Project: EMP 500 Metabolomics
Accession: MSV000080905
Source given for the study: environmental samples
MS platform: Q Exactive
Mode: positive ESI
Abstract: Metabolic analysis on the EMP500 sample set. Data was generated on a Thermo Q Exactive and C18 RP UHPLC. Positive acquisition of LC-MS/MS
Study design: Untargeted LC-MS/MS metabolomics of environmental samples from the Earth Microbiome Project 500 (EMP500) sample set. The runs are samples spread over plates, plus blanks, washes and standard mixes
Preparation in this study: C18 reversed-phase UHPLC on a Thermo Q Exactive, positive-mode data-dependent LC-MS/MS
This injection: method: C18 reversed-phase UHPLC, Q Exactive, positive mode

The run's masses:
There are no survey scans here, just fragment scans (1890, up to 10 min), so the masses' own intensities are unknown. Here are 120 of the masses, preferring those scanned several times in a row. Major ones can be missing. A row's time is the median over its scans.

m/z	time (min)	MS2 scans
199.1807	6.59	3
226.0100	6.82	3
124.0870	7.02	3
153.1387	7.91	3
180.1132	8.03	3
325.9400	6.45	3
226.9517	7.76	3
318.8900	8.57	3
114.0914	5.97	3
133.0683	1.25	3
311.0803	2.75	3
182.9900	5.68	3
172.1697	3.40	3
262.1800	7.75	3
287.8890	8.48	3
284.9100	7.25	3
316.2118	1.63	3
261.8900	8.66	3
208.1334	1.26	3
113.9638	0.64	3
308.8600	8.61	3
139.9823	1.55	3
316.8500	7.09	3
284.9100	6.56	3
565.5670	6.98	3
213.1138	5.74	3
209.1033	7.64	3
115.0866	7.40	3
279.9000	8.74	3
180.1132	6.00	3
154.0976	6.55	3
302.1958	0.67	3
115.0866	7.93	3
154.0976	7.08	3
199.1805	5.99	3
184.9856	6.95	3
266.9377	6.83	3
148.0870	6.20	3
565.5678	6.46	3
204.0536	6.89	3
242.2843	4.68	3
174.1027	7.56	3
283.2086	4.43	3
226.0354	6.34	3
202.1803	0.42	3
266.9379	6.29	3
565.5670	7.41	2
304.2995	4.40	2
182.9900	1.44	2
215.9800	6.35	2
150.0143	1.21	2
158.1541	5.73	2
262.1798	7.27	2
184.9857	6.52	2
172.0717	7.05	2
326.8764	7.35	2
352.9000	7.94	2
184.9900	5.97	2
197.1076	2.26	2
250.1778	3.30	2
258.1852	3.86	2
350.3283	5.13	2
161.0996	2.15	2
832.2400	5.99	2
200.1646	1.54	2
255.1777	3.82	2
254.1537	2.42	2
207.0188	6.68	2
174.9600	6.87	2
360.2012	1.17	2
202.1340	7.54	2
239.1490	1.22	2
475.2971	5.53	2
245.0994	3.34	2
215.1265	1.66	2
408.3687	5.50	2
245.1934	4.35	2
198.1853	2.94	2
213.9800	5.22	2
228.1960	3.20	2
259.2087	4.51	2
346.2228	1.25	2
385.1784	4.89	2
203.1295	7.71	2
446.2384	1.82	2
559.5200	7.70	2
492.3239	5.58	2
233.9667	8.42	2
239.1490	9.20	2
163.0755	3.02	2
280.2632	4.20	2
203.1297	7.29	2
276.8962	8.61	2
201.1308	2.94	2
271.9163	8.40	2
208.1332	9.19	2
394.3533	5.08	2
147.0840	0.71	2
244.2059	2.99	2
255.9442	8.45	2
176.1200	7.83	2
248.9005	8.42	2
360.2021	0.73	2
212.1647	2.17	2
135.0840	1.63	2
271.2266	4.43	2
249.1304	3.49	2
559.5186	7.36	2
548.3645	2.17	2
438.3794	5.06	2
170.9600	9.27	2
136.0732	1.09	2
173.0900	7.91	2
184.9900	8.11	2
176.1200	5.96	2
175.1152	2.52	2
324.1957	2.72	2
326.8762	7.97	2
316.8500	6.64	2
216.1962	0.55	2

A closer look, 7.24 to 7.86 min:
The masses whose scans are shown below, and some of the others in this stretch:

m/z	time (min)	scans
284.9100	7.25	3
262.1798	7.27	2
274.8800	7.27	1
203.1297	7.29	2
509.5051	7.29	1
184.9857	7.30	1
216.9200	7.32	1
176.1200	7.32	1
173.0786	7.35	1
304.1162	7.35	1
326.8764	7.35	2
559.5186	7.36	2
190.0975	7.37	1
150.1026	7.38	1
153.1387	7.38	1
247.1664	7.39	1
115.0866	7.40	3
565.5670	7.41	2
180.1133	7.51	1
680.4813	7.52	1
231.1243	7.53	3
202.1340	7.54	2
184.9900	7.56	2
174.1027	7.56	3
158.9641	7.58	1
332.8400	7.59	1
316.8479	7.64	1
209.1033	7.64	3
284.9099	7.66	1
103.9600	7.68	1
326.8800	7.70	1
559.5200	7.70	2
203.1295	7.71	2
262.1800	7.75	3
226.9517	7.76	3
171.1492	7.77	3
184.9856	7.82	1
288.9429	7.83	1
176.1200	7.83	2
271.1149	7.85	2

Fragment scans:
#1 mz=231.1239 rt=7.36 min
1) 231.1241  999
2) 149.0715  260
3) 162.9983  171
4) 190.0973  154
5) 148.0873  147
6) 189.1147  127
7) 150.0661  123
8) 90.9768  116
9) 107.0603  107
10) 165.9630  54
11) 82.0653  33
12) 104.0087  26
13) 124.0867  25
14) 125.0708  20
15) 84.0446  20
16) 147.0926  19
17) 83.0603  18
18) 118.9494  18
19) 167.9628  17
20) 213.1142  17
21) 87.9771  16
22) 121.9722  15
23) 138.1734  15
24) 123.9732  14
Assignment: Ion formula C12H15N4O+; adduct and structure open. This scan alone may not settle the call.
Fragment ions:
231.1241 = precursor
213.1142 = C12H13N4+ (loss of H2O)
190.0973 = C10H12N3O+ (loss of C2H3N)
150.0661 = C7H8N3O+ (loss of C5H7N)
149.0715 = C8H9N2O+ (loss of C4H6N2)
148.0873 = C8H10N3+ (loss of C4H5NO)
147.0926 = C9H11N2+ (loss of C3H4N2O)
125.0708 = C6H9N2O+
124.0867 = C6H10N3+
107.0603 = C6H7N2+
84.0446 = C4H6NO+
83.0603 = C4H7N2+
82.0653 = C5H8N+

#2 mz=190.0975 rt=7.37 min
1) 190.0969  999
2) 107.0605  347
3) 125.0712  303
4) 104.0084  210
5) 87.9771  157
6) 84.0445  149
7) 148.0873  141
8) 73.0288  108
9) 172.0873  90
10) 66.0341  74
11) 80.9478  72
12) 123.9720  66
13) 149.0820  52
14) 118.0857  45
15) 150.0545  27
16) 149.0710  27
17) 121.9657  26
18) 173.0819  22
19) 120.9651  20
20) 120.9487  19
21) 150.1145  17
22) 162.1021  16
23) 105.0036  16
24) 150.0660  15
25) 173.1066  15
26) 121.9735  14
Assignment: Best ion formula, uncertain: C10H12N3O+.
Ranked candidates for C10H11N3O [M+H]+:
Cc1cc(C)n2c(=O)cc(C)nc2n1 (in silico) (0.11)
none of these (0.89)
Fragment ions:
190.0969 = precursor
172.0873 = C10H10N3+ (loss of H2O)
162.1021 = C9H12N3+ (loss of CO)
150.0660 = C7H8N3O+ (loss of C3H4)
149.0710 = C8H9N2O+ (loss of C2H3N)
148.0873 = C8H10N3+ (loss of C2H2O)
125.0712 = C6H9N2O+ (loss of C4H3N)
107.0605 = C6H7N2+ (loss of C4H5NO)
84.0445 = C4H6NO+
66.0341 = C4H4N+

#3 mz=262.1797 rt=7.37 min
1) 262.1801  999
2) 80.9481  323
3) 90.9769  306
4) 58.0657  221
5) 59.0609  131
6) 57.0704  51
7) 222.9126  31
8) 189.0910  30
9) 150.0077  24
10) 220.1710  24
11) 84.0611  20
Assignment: Best ion formula, uncertain: C16H24NO2+. This scan alone may not settle the call.

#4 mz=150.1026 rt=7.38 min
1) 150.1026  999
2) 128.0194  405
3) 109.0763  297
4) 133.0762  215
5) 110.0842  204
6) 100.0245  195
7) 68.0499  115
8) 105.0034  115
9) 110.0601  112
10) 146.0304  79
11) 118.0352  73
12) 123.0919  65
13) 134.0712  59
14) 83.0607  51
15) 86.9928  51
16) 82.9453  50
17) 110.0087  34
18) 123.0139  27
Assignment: Ion formula C8H12N3+; adduct and structure open.

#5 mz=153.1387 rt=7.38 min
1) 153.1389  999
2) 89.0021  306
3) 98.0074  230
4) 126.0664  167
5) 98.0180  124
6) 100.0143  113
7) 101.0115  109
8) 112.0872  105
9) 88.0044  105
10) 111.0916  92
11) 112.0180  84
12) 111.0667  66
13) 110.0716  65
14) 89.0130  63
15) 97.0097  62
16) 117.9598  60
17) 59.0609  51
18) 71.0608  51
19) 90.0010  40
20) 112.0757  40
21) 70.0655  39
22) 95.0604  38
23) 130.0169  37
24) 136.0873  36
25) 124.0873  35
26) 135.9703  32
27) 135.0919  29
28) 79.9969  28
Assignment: Best ion formula, uncertain: C9H17N2+. This scan alone may not settle the call.

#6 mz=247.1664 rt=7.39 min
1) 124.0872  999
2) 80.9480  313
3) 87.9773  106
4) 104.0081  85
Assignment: Best ion formula, uncertain: C12H19N6+. This scan alone may not settle the call.
Fragment ions:
124.0872 = C6H10N3+

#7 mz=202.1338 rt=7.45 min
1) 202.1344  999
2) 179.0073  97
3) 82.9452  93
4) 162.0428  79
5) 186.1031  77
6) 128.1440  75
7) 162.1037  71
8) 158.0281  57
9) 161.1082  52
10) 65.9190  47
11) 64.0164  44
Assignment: Best ion formula, uncertain: C12H16N3+. This scan alone may not settle the call.

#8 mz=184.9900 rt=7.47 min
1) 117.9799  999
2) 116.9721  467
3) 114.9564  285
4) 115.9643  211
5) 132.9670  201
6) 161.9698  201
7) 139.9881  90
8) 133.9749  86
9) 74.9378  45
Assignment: Likely inorganic or metal-containing ion.

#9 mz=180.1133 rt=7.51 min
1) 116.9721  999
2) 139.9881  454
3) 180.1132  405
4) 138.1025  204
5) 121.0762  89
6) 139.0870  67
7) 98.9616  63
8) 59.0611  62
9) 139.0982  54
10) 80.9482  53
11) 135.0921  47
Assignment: Ion C9H14N3O+, likely [M+H]+ of C9H13N3O; structure open. Some main peaks are unassigned, so the spectrum may be mixed.

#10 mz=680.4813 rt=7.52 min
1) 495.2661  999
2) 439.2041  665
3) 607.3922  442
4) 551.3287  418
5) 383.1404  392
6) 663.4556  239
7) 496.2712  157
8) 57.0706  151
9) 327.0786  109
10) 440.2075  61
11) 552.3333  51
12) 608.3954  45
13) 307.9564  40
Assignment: [M+NH4]+ of C42H63O4P, probably Tris(2,4-di-tert-butylphenyl)phosphate, CC(C)(C)c1ccc(OP(=O)(Oc2ccc(C(C)(C)C)cc2C(C)(C)C)Oc2ccc(C(C)(C)C)cc2C(C)(C)C)c(C(C)(C)C)c1. Likely class: Organic phosphoric acids and derivatives.
Ranked candidates for C42H63O4P [M+NH4]+:
Tris(2,4-di-tert-butylphenyl)phosphate, CC(C)(C)c1ccc(OP(=O)(Oc2ccc(C(C)(C)C)cc2C(C)(C)C)Oc2ccc(C(C)(C)C)cc2C(C)(C)C)c(C(C)(C)C)c1 (0.86)
none of these (0.14)
Fragment ions:
663.4556 = C42H64O4P+ (loss of NH3)
607.3922 = C38H56O4P+ (loss of C4H11N)
551.3287 = C34H48O4P+
495.2661 = C30H40O4P+
439.2041 = C26H32O4P+
383.1404 = C22H24O4P+
327.0786 = C18H16O4P+
57.0706 = C4H9+

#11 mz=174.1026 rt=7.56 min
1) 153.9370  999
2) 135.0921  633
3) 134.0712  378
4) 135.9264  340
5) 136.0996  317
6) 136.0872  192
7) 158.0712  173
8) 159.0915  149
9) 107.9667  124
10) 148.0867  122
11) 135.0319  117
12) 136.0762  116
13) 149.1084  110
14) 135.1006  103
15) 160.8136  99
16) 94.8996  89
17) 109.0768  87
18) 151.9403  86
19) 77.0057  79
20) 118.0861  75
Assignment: Best ion formula, uncertain: C10H12N3+. The call may need more than this one scan.

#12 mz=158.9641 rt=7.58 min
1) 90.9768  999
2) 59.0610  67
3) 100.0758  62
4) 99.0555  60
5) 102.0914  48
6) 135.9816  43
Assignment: No confident match or formula.

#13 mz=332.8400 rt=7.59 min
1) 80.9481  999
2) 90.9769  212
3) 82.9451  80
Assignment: Likely inorganic or metal-containing ion. This scan alone may not settle the call.

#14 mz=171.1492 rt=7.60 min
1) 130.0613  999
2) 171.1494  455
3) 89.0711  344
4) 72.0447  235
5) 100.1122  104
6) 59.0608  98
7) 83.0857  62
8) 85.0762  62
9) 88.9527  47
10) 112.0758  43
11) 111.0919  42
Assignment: Ion C9H19N2O+, likely [M+H]+ of C9H18N2O; structure open.

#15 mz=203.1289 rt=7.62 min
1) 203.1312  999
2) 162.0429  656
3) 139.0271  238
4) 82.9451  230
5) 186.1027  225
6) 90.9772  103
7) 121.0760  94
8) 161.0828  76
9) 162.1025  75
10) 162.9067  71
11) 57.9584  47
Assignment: Precursor loses NH3 to 186.1027, C3H6 to 161.0828. Fragments with one fitting formula: 162.1025 C9H12N3+, 121.0760 C7H9N2+.

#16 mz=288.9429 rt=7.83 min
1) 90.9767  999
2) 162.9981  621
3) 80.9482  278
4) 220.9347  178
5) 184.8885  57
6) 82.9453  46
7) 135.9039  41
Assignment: Likely inorganic or metal-containing ion.

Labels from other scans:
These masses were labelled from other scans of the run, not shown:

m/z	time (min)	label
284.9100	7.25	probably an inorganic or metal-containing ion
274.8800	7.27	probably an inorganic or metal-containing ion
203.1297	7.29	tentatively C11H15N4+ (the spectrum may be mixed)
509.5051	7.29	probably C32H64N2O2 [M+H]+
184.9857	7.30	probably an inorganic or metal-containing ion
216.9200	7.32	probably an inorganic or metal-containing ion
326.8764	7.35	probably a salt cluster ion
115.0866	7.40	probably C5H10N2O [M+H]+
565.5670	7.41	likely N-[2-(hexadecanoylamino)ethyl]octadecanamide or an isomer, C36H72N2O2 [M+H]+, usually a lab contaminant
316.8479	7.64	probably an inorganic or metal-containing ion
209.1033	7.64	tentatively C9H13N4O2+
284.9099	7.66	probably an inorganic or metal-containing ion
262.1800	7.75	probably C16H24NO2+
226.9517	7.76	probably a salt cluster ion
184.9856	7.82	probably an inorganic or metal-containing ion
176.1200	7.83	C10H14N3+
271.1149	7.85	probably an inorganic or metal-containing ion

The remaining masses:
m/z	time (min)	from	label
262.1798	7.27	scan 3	tentatively C16H24NO2+
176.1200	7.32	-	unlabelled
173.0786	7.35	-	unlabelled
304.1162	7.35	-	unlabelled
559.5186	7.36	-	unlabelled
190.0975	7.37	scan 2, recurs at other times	tentatively C10H12N3O+ (perhaps background, or a peak's tail)
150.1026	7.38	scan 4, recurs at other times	probably C8H12N3+ (perhaps background, or a peak's tail)
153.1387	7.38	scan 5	tentatively C9H17N2+
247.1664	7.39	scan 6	tentatively C12H19N6+
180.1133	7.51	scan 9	probably C9H13N3O [M+H]+ (the spectrum may be mixed)
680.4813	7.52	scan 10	likely Tris(2,4-di-tert-butylphenyl)phosphate, C42H63O4P [M+NH4]+, usually a lab contaminant
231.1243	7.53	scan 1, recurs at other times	probably C12H15N4O+ (perhaps background, or a peak's tail)
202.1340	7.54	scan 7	tentatively C12H16N3+
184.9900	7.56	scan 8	probably an inorganic or metal-containing ion
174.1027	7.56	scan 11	tentatively C10H12N3+
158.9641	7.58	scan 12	unlabelled
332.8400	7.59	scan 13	probably an inorganic or metal-containing ion
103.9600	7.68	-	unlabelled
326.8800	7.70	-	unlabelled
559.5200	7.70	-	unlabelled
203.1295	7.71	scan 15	unlabelled
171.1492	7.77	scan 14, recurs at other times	probably C9H18N2O [M+H]+ (perhaps background, or a peak's tail)
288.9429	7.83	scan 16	probably an inorganic or metal-containing ion